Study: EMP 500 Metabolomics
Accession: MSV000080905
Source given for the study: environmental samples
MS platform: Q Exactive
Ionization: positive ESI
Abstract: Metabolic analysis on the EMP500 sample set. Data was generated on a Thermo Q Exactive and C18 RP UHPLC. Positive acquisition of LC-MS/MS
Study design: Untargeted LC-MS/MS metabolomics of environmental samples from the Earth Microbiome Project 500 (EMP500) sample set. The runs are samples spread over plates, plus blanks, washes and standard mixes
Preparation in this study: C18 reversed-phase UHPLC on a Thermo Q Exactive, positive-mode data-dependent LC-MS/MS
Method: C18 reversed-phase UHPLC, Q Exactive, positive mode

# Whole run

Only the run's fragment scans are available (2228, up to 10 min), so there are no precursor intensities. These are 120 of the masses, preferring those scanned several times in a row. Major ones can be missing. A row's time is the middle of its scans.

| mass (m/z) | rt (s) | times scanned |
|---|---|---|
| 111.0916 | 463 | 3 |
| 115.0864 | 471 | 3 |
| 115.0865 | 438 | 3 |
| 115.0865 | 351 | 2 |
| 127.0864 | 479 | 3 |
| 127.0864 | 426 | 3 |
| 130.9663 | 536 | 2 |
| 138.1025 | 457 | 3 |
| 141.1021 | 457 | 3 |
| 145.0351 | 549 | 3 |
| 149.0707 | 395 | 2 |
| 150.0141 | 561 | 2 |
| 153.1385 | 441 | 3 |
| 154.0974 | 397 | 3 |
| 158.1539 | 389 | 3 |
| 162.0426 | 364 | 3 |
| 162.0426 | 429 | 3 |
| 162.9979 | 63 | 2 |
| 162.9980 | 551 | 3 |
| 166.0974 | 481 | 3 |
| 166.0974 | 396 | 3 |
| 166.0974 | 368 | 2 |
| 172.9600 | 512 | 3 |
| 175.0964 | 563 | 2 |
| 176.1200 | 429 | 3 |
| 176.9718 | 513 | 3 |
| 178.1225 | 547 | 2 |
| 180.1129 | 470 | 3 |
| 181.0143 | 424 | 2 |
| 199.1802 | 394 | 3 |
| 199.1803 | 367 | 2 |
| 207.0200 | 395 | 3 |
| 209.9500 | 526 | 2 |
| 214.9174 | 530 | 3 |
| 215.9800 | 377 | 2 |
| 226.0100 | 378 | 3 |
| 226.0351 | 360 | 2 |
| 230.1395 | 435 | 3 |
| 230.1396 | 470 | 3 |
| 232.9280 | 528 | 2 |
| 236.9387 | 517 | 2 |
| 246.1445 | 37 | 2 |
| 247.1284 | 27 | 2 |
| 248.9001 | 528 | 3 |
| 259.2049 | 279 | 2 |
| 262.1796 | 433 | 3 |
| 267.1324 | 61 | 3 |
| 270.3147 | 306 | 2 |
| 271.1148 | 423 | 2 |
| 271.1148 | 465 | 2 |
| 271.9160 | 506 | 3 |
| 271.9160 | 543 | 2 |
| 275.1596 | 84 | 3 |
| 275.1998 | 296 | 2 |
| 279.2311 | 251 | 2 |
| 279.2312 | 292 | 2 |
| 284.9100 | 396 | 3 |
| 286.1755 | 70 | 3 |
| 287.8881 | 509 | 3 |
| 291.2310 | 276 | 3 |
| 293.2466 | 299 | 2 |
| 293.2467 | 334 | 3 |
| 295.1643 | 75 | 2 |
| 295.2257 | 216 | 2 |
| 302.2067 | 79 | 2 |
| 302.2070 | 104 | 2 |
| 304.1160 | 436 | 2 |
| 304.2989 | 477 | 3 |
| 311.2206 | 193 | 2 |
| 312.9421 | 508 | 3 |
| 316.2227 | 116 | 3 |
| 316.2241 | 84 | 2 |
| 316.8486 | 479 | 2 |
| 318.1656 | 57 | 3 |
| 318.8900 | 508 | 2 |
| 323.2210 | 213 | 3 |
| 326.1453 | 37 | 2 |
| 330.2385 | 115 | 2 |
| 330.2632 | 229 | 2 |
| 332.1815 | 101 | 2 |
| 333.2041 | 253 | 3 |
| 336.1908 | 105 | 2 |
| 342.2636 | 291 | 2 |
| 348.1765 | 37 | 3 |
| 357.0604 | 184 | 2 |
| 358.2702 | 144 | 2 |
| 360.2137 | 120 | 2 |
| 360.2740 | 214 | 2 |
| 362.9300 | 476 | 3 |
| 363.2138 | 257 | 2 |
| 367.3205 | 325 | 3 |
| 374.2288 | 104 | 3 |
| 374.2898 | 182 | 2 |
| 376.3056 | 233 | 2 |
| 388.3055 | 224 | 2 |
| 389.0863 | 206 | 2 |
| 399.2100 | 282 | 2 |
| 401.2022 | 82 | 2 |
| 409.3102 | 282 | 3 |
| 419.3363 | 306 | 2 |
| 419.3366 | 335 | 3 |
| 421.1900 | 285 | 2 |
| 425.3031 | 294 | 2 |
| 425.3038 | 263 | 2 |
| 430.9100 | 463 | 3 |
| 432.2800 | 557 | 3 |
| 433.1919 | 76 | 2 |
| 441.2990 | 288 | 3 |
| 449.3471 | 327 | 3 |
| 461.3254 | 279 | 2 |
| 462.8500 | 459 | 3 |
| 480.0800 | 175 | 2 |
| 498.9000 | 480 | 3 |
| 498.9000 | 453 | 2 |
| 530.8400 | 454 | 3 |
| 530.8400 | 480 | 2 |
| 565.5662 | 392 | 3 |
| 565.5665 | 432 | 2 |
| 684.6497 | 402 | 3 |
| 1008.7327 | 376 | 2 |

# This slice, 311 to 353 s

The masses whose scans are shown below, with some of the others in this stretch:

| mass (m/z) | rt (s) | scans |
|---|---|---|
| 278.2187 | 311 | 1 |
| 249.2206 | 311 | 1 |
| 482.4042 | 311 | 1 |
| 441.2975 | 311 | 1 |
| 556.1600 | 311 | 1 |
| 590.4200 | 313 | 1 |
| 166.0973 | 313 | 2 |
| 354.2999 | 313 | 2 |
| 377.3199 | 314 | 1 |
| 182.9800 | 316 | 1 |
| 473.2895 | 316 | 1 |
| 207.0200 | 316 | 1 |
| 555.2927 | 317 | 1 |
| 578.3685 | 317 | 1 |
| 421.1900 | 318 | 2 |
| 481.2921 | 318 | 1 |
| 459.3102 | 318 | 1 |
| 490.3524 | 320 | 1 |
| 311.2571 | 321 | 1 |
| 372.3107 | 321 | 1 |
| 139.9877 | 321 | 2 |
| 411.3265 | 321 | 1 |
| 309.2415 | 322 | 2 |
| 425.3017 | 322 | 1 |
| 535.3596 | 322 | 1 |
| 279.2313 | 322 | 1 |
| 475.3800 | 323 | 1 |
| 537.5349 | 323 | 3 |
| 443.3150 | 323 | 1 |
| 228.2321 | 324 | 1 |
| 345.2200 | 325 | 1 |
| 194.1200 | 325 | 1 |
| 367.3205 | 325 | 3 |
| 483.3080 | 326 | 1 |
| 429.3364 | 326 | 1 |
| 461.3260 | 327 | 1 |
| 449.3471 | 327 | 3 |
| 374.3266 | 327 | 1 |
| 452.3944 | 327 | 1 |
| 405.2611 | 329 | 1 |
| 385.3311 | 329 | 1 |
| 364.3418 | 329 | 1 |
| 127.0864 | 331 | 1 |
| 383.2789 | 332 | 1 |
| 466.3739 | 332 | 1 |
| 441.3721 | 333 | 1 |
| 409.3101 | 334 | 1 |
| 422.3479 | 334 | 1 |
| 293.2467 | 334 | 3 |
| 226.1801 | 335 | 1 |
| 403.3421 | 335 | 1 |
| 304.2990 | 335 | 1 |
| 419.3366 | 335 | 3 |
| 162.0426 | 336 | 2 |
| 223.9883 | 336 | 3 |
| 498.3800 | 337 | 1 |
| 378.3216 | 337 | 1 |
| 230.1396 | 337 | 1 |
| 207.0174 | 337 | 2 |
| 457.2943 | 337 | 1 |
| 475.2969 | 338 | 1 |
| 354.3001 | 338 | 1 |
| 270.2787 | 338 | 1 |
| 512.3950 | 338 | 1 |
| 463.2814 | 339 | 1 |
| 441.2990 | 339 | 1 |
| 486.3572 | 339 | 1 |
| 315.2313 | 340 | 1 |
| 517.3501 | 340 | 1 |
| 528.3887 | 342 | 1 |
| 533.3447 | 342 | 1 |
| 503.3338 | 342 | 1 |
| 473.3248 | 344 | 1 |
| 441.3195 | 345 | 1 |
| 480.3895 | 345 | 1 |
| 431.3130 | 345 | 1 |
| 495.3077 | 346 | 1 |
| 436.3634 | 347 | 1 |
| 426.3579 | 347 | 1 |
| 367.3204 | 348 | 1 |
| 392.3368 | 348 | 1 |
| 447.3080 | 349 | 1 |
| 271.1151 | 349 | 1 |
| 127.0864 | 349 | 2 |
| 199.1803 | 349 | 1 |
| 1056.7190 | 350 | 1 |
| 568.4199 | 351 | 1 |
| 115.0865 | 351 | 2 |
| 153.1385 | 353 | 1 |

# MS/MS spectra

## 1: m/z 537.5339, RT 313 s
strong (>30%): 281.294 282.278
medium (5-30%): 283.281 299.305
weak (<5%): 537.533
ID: [M+H]+ of C34H68N2O2; a weak lead is N-[2-(hexadecanoylamino)ethyl]hexadecanamide, CCCCCCCCCCCCCCCC(=O)NCCNC(=O)CCCCCCCCCCCCCCC or something close to it. Confidence 0.68. Class: Fatty Acyls.
Peak formulas, by exact mass: m/z 537.533 precursor; m/z 299.305 C18H39N2O+; m/z 282.278 C18H36NO+; m/z 281.294 C18H37N2+

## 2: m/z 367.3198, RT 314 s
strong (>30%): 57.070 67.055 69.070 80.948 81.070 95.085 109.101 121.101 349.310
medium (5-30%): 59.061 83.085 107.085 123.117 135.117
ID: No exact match. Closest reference: FA 22:1 ([M+H]+ 339.3258), shifted by +27.9949 (+CO). Ion C23H43O3+, neutral C23H42O3. The link is tentative.
Peak formulas, by exact mass: m/z 349.310 C23H41O2+ (loss of H2O); m/z 135.117 C10H15+; m/z 123.117 C9H15+; m/z 121.101 C9H13+; m/z 109.101 C8H13+; m/z 107.085 C8H11+; m/z 95.085 C7H11+; m/z 83.085 C6H11+; m/z 81.070 C6H9+; m/z 69.070 C5H9+; m/z 67.055 C5H7+; m/z 57.070 C4H9+

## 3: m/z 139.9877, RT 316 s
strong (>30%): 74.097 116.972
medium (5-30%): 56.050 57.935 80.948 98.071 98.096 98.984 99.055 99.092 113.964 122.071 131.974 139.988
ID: Reads as inorganic or metal-containing ion. This scan alone may not settle the call. Confidence 0.78.

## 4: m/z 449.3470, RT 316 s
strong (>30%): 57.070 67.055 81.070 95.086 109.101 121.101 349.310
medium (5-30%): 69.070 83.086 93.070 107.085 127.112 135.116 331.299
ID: Ranked ion formulas (unconfirmed): C24H49O7+ 0.83. The first would be C24H48O7 as [M+H]+. If C24H49O7+: peaks explained: 349.310 C23H41O2+, 331.299 C23H39O+, 135.116 C10H15+, 127.112 C8H15O+, 121.101 C9H13+, 109.101 C8H13+, 107.085 C8H11+, 95.086 C7H11+, 93.070 C7H9+, 83.086 C6H11+, 81.070 C6H9+, 69.070 C5H9+, 67.055 C5H7+, 57.070 C4H9+.

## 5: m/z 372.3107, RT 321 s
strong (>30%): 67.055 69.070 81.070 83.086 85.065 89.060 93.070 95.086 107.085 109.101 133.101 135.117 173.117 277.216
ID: Likely formula C21H38O4 ([M+NH4]+, ion C21H42NO4+). Confidence 0.77.
Peak formulas, by exact mass: m/z 277.216 C18H29O2+; m/z 173.117 C9H17O3+; m/z 135.117 C10H15+; m/z 133.101 C10H13+; m/z 109.101 C8H13+; m/z 107.085 C8H11+; m/z 95.086 C7H11+; m/z 93.070 C7H9+; m/z 85.065 C5H9O+; m/z 83.086 C6H11+; m/z 81.070 C6H9+; m/z 69.070 C5H9+; m/z 67.055 C5H7+

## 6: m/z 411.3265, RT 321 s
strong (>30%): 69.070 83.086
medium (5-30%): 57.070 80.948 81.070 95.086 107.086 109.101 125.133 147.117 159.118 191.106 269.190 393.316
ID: The ion is C28H43O2+. Confidence 1.00. Class: Steroids and steroid derivatives.
Peak formulas, by exact mass: m/z 393.316 C28H41O+ (loss of H2O); m/z 269.190 C19H25O+; m/z 191.106 C12H15O2+; m/z 159.118 C12H15+; m/z 147.117 C11H15+; m/z 125.133 C9H17+; m/z 109.101 C8H13+; m/z 107.086 C8H11+; m/z 95.086 C7H11+; m/z 83.086 C6H11+; m/z 81.070 C6H9+; m/z 69.070 C5H9+; m/z 57.070 C4H9+

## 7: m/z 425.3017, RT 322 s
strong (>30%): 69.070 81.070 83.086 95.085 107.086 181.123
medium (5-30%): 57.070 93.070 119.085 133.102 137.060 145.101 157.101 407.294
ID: Best ion formula, uncertain: C28H41O3+. This scan alone may not settle the call. Confidence 0.85.
Peak formulas, by exact mass: m/z 407.294 C28H39O2+ (loss of H2O); m/z 181.123 C11H17O2+; m/z 157.101 C12H13+; m/z 145.101 C11H13+; m/z 137.060 C8H9O2+; m/z 133.102 C10H13+; m/z 119.085 C9H11+; m/z 107.086 C8H11+; m/z 95.085 C7H11+; m/z 93.070 C7H9+; m/z 83.086 C6H11+; m/z 81.070 C6H9+; m/z 69.070 C5H9+; m/z 57.070 C4H9+

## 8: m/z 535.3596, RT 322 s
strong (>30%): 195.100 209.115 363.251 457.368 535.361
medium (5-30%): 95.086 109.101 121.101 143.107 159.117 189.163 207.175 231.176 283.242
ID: Small ions: 159.117 C12H15+, 143.107 C8H15O2+, 121.101 C9H13+, 109.101 C8H13+, 95.086 C7H11+.

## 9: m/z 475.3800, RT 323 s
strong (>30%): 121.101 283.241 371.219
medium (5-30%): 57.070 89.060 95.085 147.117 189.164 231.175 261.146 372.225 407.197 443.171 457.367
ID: Best ion formula, uncertain: C30H51O4+. This scan alone may not settle the call. Confidence 0.75.
Peak formulas, by exact mass: m/z 457.367 C30H49O3+ (loss of H2O); m/z 283.241 C21H31+; m/z 231.175 C16H23O+; m/z 189.164 C14H21+; m/z 147.117 C11H15+; m/z 121.101 C9H13+; m/z 95.085 C7H11+; m/z 57.070 C4H9+

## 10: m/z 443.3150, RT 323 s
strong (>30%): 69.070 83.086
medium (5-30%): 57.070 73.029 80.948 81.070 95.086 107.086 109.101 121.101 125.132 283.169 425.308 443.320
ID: Likely formula C28H42O4 ([M+H]+, ion C28H43O4+). Confidence 0.91.
Peak formulas, by exact mass: m/z 443.320 precursor; m/z 283.169 C19H23O2+; m/z 125.132 C9H17+; m/z 121.101 C9H13+; m/z 109.101 C8H13+; m/z 107.086 C8H11+; m/z 95.086 C7H11+; m/z 83.086 C6H11+; m/z 81.070 C6H9+; m/z 73.029 C3H5O2+; m/z 69.070 C5H9+; m/z 57.070 C4H9+

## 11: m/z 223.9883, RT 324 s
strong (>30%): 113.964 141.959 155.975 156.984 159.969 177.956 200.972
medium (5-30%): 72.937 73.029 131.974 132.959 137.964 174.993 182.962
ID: Reads as inorganic or metal-containing ion. Confidence 0.80.

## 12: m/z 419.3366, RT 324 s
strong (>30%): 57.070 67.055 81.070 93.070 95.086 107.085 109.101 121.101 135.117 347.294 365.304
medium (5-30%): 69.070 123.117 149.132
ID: Likely formula C23H46O6 ([M+H]+, ion C23H47O6+). Confidence 0.95. Class: Fatty Acyls.
Ranked candidates for C23H46O6 [M+H]+: 9,10,12,13-tetrahydroxytricosanoic acid, CCCCCCCCCCC(O)C(O)CC(O)C(O)CCCCCCCC(=O)O: 11%; CCCCCCCC(O)C(O)CCC(O)C(O)CCCCCCCCCC(=O)O (in silico): 7%; something else: 82%
Peak formulas, by exact mass: m/z 365.304 C23H41O3+ (loss of 3 H2O); m/z 347.294 C23H39O2+; m/z 149.132 C11H17+; m/z 135.117 C10H15+; m/z 123.117 C9H15+; m/z 121.101 C9H13+; m/z 109.101 C8H13+; m/z 107.085 C8H11+; m/z 95.086 C7H11+; m/z 93.070 C7H9+; m/z 81.070 C6H9+; m/z 69.070 C5H9+; m/z 67.055 C5H7+; m/z 57.070 C4H9+

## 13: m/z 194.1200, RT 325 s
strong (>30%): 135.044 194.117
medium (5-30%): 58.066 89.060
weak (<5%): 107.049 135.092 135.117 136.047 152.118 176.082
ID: Likely formula C11H15NO2 ([M+H]+, ion C11H16NO2+). Confidence 0.89.
Peak formulas, by exact mass: m/z 194.117 precursor; m/z 135.044 C8H7O2+ (loss of C3H9N); m/z 107.049 C7H7O+ (loss of C4H9NO); m/z 58.066 C3H8N+

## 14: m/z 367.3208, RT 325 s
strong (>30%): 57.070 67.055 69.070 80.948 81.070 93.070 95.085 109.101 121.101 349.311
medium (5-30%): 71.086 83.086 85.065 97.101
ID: A weak lead: FA 23:2;O, C23H42O3, [M+H]+. Confidence 0.53.
Peak formulas, by exact mass: m/z 349.311 C23H41O2+ (loss of H2O); m/z 121.101 C9H13+; m/z 109.101 C8H13+; m/z 97.101 C7H13+; m/z 95.085 C7H11+; m/z 93.070 C7H9+; m/z 85.065 C5H9O+; m/z 83.086 C6H11+; m/z 81.070 C6H9+; m/z 71.086 C5H11+; m/z 69.070 C5H9+; m/z 67.055 C5H7+; m/z 57.070 C4H9+

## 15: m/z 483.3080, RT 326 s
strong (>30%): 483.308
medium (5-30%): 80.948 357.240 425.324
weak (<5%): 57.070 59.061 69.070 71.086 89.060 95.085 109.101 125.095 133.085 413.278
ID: Small ions: 109.101 C8H13+, 95.085 C7H11+, 89.060 C4H9O2+, 71.086 C5H11+, 69.070 C5H9+, 59.061 C2H7N2+, 57.070 C4H9+.

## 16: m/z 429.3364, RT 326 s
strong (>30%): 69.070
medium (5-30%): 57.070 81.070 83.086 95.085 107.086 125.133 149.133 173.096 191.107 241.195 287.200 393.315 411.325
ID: [M+H]+ of C28H44O3. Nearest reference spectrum Ergosterol peroxide, CC(C)C(C)C=CC(C)C1CCC2C1(C)CCC1C23C=CC2(CC(O)CCC12C)OO3; the fit is partial, so an isomer is as likely.
Peak formulas, by exact mass: m/z 411.325 C28H43O2+ (loss of H2O); m/z 393.315 C28H41O+ (loss of 2 H2O); m/z 287.200 C19H27O2+; m/z 241.195 C18H25+; m/z 149.133 C11H17+; m/z 125.133 C9H17+; m/z 107.086 C8H11+; m/z 95.085 C7H11+; m/z 83.086 C6H11+; m/z 81.070 C6H9+; m/z 69.070 C5H9+; m/z 57.070 C4H9+

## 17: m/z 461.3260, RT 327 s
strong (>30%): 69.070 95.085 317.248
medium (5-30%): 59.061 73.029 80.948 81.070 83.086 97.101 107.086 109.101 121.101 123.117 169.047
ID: Best ion formula, uncertain: C28H45O5+. Another ion of the same compound would help confirm this. Confidence 0.62.
Peak formulas, by exact mass: m/z 317.248 C21H33O2+; m/z 123.117 C9H15+; m/z 121.101 C9H13+; m/z 109.101 C8H13+; m/z 107.086 C8H11+; m/z 97.101 C7H13+; m/z 95.085 C7H11+; m/z 83.086 C6H11+; m/z 81.070 C6H9+; m/z 73.029 C3H5O2+; m/z 69.070 C5H9+

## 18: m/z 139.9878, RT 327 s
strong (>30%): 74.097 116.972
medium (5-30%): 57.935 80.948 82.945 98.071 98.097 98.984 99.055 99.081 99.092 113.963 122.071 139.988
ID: Reads as inorganic or metal-containing ion. This scan alone may not settle the call. Confidence 0.78.

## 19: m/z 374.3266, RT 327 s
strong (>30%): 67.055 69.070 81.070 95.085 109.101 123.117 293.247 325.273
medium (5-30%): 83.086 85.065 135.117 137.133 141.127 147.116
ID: Likely formula C21H40O4 ([M+NH4]+, ion C21H44NO4+). Confidence 0.99. Class: Fatty Acyls.
Peak formulas, by exact mass: m/z 325.273 C20H37O3+; m/z 293.247 C19H33O2+; m/z 147.116 C11H15+; m/z 141.127 C9H17O+; m/z 137.133 C10H17+; m/z 135.117 C10H15+; m/z 123.117 C9H15+; m/z 109.101 C8H13+; m/z 95.085 C7H11+; m/z 85.065 C5H9O+; m/z 83.086 C6H11+; m/z 81.070 C6H9+; m/z 69.070 C5H9+; m/z 67.055 C5H7+

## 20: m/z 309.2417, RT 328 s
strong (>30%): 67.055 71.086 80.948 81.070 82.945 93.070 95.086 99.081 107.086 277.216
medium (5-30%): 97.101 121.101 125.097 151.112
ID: A weak lead: FA 18:3;O methyl ester, C19H32O3, [M+H]+. Confidence 0.67.
Peak formulas, by exact mass: m/z 277.216 C18H29O2+ (loss of CH4O); m/z 151.112 C10H15O+; m/z 125.097 C8H13O+; m/z 121.101 C9H13+; m/z 107.086 C8H11+; m/z 99.081 C6H11O+; m/z 97.101 C7H13+; m/z 95.086 C7H11+; m/z 93.070 C7H9+; m/z 81.070 C6H9+; m/z 71.086 C5H11+; m/z 67.055 C5H7+

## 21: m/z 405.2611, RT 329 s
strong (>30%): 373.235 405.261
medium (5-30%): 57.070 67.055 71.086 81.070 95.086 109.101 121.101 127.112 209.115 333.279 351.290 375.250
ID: The ion is C22H38NaO5+. Another ion of the same compound would help confirm this. Confidence 0.90.
Peak formulas, by exact mass: m/z 405.261 precursor; m/z 375.250 C21H36NaO4+ (loss of CH2O); m/z 373.235 C21H34NaO4+ (loss of CH4O); m/z 209.115 C10H18NaO3+; m/z 127.112 C8H15O+; m/z 121.101 C9H13+; m/z 109.101 C8H13+; m/z 95.086 C7H11+; m/z 81.070 C6H9+; m/z 71.086 C5H11+; m/z 67.055 C5H7+; m/z 57.070 C4H9+

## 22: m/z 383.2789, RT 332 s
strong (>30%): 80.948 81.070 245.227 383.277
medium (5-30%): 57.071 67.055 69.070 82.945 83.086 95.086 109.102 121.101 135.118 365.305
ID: Best ion formula, uncertain: C22H39O5+. Confidence 0.63.
Peak formulas, by exact mass: m/z 383.277 precursor; m/z 245.227 C18H29+; m/z 135.118 C10H15+; m/z 121.101 C9H13+; m/z 109.102 C8H13+; m/z 95.086 C7H11+; m/z 83.086 C6H11+; m/z 81.070 C6H9+; m/z 69.070 C5H9+; m/z 67.055 C5H7+; m/z 57.071 C4H9+

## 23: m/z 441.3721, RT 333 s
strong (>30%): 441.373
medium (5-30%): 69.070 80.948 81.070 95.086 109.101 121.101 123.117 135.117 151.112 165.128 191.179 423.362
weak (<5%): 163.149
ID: Likely formula C30H48O2 ([M+H]+, ion C30H49O2+). Confidence 0.81.
Peak formulas, by exact mass: m/z 441.373 precursor; m/z 423.362 C30H47O+ (loss of H2O); m/z 191.179 C14H23+; m/z 165.128 C11H17O+; m/z 163.149 C12H19+; m/z 151.112 C10H15O+; m/z 135.117 C10H15+; m/z 123.117 C9H15+; m/z 121.101 C9H13+; m/z 109.101 C8H13+; m/z 95.086 C7H11+; m/z 81.070 C6H9+; m/z 69.070 C5H9+

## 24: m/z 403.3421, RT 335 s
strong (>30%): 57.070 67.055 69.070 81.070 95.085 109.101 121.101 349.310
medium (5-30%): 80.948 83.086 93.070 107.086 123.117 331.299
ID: Likely formula C23H46O5 ([M+H]+, ion C23H47O5+). Confidence 0.96. Class: Fatty Acyls.
Peak formulas, by exact mass: m/z 349.310 C23H41O2+ (loss of 3 H2O); m/z 331.299 C23H39O+; m/z 123.117 C9H15+; m/z 121.101 C9H13+; m/z 109.101 C8H13+; m/z 107.086 C8H11+; m/z 95.085 C7H11+; m/z 93.070 C7H9+; m/z 83.086 C6H11+; m/z 81.070 C6H9+; m/z 69.070 C5H9+; m/z 67.055 C5H7+; m/z 57.070 C4H9+

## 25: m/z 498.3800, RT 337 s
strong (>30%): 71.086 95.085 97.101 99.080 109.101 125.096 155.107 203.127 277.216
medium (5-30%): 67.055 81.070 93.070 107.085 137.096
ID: Small ions: 155.107 C9H15O2+, 137.096 C9H13O+, 125.096 C8H13O+, 109.101 C8H13+, 107.085 C8H11+, 99.080 C6H11O+, 97.101 C7H13+, 95.085 C7H11+, 93.070 C7H9+, 81.070 C6H9+, 71.086 C5H11+, 67.055 C5H7+. Ranked ion formulas (unconfirmed): C28H52NO6+ 0.39.

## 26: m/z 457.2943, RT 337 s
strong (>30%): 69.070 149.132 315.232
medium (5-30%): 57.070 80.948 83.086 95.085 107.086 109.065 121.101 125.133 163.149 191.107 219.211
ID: Best ion formula, uncertain: C28H41O5+. Confidence 0.59.
Peak formulas, by exact mass: m/z 315.232 C21H31O2+; m/z 219.211 C16H27+; m/z 191.107 C12H15O2+; m/z 163.149 C12H19+; m/z 149.132 C11H17+; m/z 125.133 C9H17+; m/z 121.101 C9H13+; m/z 109.065 C7H9O+; m/z 107.086 C8H11+; m/z 95.085 C7H11+; m/z 83.086 C6H11+; m/z 69.070 C5H9+; m/z 57.070 C4H9+

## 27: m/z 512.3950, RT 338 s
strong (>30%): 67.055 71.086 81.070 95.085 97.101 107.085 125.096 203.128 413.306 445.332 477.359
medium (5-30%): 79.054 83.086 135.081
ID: Likely formula C29H50O6 ([M+NH4]+, ion C29H54NO6+). Confidence 0.84.
Peak formulas, by exact mass: m/z 477.359 C29H49O5+ (loss of H2O + NH3); m/z 445.332 C28H45O4+; m/z 413.306 C27H41O3+; m/z 203.128 C10H19O4+; m/z 135.081 C9H11O+; m/z 125.096 C8H13O+; m/z 107.085 C8H11+; m/z 97.101 C7H13+; m/z 95.085 C7H11+; m/z 83.086 C6H11+; m/z 81.070 C6H9+; m/z 79.054 C6H7+; m/z 71.086 C5H11+; m/z 67.055 C5H7+

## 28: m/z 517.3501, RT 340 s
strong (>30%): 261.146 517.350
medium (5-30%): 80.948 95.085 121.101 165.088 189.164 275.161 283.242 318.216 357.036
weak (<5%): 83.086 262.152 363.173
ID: Elutes with scan 27, and the two masses fit one molecule, C29H50O6, as [M+NH4]+ there and [M+Na]+ here. Going by this scan only: Best ion formula, uncertain: C31H49O6+. This scan alone may not settle the call.

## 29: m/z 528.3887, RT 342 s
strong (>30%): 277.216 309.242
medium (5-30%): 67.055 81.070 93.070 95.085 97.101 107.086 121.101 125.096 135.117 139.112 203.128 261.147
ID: Likely formula C29H50O7 ([M+NH4]+, ion C29H54NO7+). Confidence 0.91. Class: Fatty Acyls.
Peak formulas, by exact mass: m/z 309.242 C19H33O3+; m/z 277.216 C18H29O2+; m/z 203.128 C10H19O4+; m/z 139.112 C9H15O+; m/z 135.117 C10H15+; m/z 125.096 C8H13O+; m/z 121.101 C9H13+; m/z 107.086 C8H11+; m/z 97.101 C7H13+; m/z 95.085 C7H11+; m/z 93.070 C7H9+; m/z 81.070 C6H9+; m/z 67.055 C5H7+

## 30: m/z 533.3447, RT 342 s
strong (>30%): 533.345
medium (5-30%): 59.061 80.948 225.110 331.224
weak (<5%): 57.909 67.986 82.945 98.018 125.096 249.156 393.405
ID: Appears at about the same time as scan 29, and the two masses fit one molecule, C29H50O7, as [M+NH4]+ there and [M+Na]+ here. The ion is then C29H50NaO7+.
Peak formulas, by exact mass: m/z 533.345 precursor; m/z 331.224 C19H32NaO3+; m/z 225.110 C10H18NaO4+; m/z 125.096 C8H13O+

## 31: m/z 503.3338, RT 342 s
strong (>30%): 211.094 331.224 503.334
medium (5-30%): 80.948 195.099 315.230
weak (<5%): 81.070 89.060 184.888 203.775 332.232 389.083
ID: Best ion formula, uncertain: C28H48NaO6+. Confidence 0.74.
Peak formulas, by exact mass: m/z 503.334 precursor; m/z 331.224 C19H32NaO3+; m/z 315.230 C19H32NaO2+; m/z 211.094 C9H16NaO4+; m/z 195.099 C9H16NaO3+

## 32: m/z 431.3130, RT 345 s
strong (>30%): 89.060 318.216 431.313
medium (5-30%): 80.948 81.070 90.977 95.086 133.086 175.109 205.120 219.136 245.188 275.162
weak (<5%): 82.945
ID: Best ion formula, uncertain: C27H43O4+. This scan alone may not settle the call.

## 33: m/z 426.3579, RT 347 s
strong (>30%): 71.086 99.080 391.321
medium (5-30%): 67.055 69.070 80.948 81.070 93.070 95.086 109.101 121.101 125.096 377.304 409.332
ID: Likely formula C25H44O4 ([M+NH4]+, ion C25H48NO4+). Confidence 0.97.
Ranked candidates for C25H44O4 [M+NH4]+: pentacosane-6,10,16,20-tetrone, CCCCCC(=O)CCCC(=O)CCCCCC(=O)CCCC(=O)CCCCC: 20%; something else: 80%
Peak formulas, by exact mass: m/z 409.332 C25H45O4+ (loss of NH3); m/z 391.321 C25H43O3+ (loss of H2O + NH3); m/z 377.304 C24H41O3+; m/z 125.096 C8H13O+; m/z 121.101 C9H13+; m/z 109.101 C8H13+; m/z 99.080 C6H11O+; m/z 95.086 C7H11+; m/z 93.070 C7H9+; m/z 81.070 C6H9+; m/z 71.086 C5H11+; m/z 69.070 C5H9+; m/z 67.055 C5H7+

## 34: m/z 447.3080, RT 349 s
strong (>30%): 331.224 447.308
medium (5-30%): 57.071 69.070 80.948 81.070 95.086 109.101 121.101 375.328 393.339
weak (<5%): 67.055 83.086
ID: Small ions: 121.101 C9H13+, 109.101 C8H13+, 95.086 C7H11+, 83.086 C6H11+, 81.070 C6H9+, 69.070 C5H9+, 67.055 C5H7+, 57.071 C4H9+.

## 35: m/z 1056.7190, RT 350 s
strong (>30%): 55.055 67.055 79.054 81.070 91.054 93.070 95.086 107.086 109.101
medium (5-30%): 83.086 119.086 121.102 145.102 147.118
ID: Small ions: 147.118 C11H15+, 145.102 C11H13+, 121.102 C9H13+, 119.086 C9H11+, 109.101 C8H13+, 107.086 C8H11+, 95.086 C7H11+, 93.070 C7H9+, 91.054 C7H7+, 83.086 C6H11+, 81.070 C6H9+, 79.054 C6H7+, 67.055 C5H7+, 55.055 C4H7+. Possible markers: 91.054 (benzyl or tropylium).

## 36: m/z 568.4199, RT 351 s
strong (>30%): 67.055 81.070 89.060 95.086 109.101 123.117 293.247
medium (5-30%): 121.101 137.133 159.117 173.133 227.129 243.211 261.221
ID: Best ion formula, uncertain: C32H58NO7+. Confidence 0.67.
Peak formulas, by exact mass: m/z 293.247 C19H33O2+; m/z 261.221 C18H29O+; m/z 243.211 C18H27+; m/z 227.129 C12H19O4+; m/z 173.133 C13H17+; m/z 159.117 C12H15+; m/z 137.133 C10H17+; m/z 123.117 C9H15+; m/z 121.101 C9H13+; m/z 109.101 C8H13+; m/z 95.086 C7H11+; m/z 81.070 C6H9+; m/z 67.055 C5H7+

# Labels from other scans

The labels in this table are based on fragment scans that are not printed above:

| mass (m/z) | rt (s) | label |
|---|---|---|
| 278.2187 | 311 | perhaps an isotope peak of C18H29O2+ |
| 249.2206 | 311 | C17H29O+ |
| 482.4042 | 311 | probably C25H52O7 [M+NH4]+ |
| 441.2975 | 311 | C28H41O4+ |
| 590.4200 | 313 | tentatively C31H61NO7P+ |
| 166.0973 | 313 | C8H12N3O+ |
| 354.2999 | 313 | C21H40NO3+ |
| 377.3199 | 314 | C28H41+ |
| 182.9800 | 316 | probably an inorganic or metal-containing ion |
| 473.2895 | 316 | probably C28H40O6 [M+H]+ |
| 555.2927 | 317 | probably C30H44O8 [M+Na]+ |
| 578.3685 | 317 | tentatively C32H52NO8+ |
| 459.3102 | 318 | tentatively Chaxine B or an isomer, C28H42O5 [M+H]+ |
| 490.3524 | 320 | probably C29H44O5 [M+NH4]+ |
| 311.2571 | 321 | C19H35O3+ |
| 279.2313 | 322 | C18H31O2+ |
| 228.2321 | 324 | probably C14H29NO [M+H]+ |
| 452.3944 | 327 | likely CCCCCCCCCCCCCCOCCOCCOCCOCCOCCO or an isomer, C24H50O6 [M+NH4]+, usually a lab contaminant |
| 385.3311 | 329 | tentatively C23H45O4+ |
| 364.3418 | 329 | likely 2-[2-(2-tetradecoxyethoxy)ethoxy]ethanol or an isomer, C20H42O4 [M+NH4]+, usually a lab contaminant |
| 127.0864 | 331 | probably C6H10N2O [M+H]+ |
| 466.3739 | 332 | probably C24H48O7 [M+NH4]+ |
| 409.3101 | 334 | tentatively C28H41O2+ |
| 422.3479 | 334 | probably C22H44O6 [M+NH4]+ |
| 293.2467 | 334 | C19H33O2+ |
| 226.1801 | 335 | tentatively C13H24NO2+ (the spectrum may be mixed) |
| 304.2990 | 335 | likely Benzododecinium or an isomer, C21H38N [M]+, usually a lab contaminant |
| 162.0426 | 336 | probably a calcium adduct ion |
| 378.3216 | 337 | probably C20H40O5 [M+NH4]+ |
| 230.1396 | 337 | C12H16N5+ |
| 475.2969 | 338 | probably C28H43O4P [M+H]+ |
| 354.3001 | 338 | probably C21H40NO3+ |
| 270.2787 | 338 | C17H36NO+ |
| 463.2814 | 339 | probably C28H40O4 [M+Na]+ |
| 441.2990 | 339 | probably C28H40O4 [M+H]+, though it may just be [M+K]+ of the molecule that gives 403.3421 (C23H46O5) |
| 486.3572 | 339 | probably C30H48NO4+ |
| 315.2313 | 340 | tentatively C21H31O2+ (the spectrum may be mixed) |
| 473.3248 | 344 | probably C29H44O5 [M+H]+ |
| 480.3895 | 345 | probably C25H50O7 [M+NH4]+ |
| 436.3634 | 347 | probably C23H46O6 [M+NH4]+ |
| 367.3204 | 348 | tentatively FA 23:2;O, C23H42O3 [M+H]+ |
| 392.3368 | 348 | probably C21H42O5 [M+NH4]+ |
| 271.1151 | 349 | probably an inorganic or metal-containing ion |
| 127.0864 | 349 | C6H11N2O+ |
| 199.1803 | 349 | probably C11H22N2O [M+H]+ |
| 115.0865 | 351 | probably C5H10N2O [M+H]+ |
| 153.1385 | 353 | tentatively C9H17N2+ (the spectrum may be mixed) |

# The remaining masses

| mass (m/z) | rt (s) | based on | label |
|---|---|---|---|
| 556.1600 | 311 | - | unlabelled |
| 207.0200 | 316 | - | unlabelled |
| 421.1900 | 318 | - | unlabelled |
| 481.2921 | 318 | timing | probably [M+Na]+ of the molecule that gives 459.3102 (tentatively Chaxine B or an isomer) |
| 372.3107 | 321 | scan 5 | probably C21H38O4 [M+NH4]+ |
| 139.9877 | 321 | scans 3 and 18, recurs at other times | probably an inorganic or metal-containing ion (perhaps background, or a peak's tail) |
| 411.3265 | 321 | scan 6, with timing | probably [M+H-H2O]+ of the molecule that gives 429.3364 (tentatively Ergosterol peroxide or an isomer) |
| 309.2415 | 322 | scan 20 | tentatively FA 18:3;O methyl ester, C19H32O3 [M+H]+ |
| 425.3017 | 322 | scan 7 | tentatively C28H41O3+ |
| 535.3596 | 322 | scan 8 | unlabelled |
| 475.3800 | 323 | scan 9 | tentatively C30H51O4+ |
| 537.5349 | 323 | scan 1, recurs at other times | tentatively N-[2-(hexadecanoylamino)ethyl]hexadecanamide or an isomer, C34H68N2O2 [M+H]+, usually a lab contaminant (perhaps background, or a peak's tail) |
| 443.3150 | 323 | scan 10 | probably C28H42O4 [M+H]+ |
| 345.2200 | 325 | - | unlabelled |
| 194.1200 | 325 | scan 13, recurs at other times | probably C11H15NO2 [M+H]+ (perhaps background, or a peak's tail) |
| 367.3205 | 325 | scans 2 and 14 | tentatively FA 23:2;O, C23H42O3 [M+H]+ |
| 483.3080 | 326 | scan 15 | unlabelled |
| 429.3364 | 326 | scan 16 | tentatively Ergosterol peroxide or an isomer, C28H44O3 [M+H]+ |
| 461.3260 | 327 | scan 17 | tentatively C28H45O5+ |
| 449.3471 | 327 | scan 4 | unlabelled |
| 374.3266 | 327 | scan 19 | probably C21H40O4 [M+NH4]+ |
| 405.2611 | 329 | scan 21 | probably C22H38NaO5+ |
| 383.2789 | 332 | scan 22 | tentatively C22H39O5+ |
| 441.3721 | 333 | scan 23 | probably C30H48O2 [M+H]+ |
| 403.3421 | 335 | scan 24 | probably C23H46O5 [M+H]+ |
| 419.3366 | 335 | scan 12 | probably C23H46O6 [M+H]+ |
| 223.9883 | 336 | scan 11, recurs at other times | probably an inorganic or metal-containing ion (perhaps background, or a peak's tail) |
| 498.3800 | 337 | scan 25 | unlabelled |
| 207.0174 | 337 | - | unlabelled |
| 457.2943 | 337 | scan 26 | tentatively C28H41O5+ |
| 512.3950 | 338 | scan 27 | probably C29H50O6 [M+NH4]+ |
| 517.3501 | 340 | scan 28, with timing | tentatively C31H49O6+, though it may just be [M+Na]+ of the molecule that gives 512.3950 (C29H50O6) |
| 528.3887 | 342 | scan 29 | probably C29H50O7 [M+NH4]+ |
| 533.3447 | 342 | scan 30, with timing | probably [M+Na]+ of the molecule that gives 528.3887 (C29H50O7) |
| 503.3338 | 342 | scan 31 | tentatively C28H48NaO6+ |
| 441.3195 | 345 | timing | probably [M+Na]+ of the molecule that gives 436.3634 (C23H46O6) |
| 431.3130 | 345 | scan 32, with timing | tentatively C27H43O4+, though it may just be [M+Na]+ of the molecule that gives 426.3579 (C25H44O4) |
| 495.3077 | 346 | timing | probably [M+Na]+ of the molecule that gives 473.3248 (C29H44O5) |
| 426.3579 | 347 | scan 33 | probably C25H44O4 [M+NH4]+ |
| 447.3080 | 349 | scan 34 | unlabelled |
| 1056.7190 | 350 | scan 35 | unlabelled |
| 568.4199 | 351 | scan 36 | tentatively C32H58NO7+ |

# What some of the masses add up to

- At 318 s, 2 masses probably come from one molecule, tentatively Chaxine B or an isomer (C28H42O5): 459.3102 [M+H]+ and 481.2921 [M+Na]+.
- At 326 s, 2 masses probably come from one molecule, tentatively Ergosterol peroxide or an isomer (C28H44O3): 429.3364 [M+H]+ and 411.3265 [M+H-H2O]+.
- At 342 s, 2 masses probably come from one molecule, C29H50O7: 528.3887 [M+NH4]+ and 533.3447 [M+Na]+.
- At 344 s, 2 masses probably come from one molecule, C29H44O5: 473.3248 [M+H]+ and 495.3077 [M+Na]+.
- At 347 s, 2 masses probably come from one molecule, C23H46O6: 436.3634 [M+NH4]+ and 441.3195 [M+Na]+.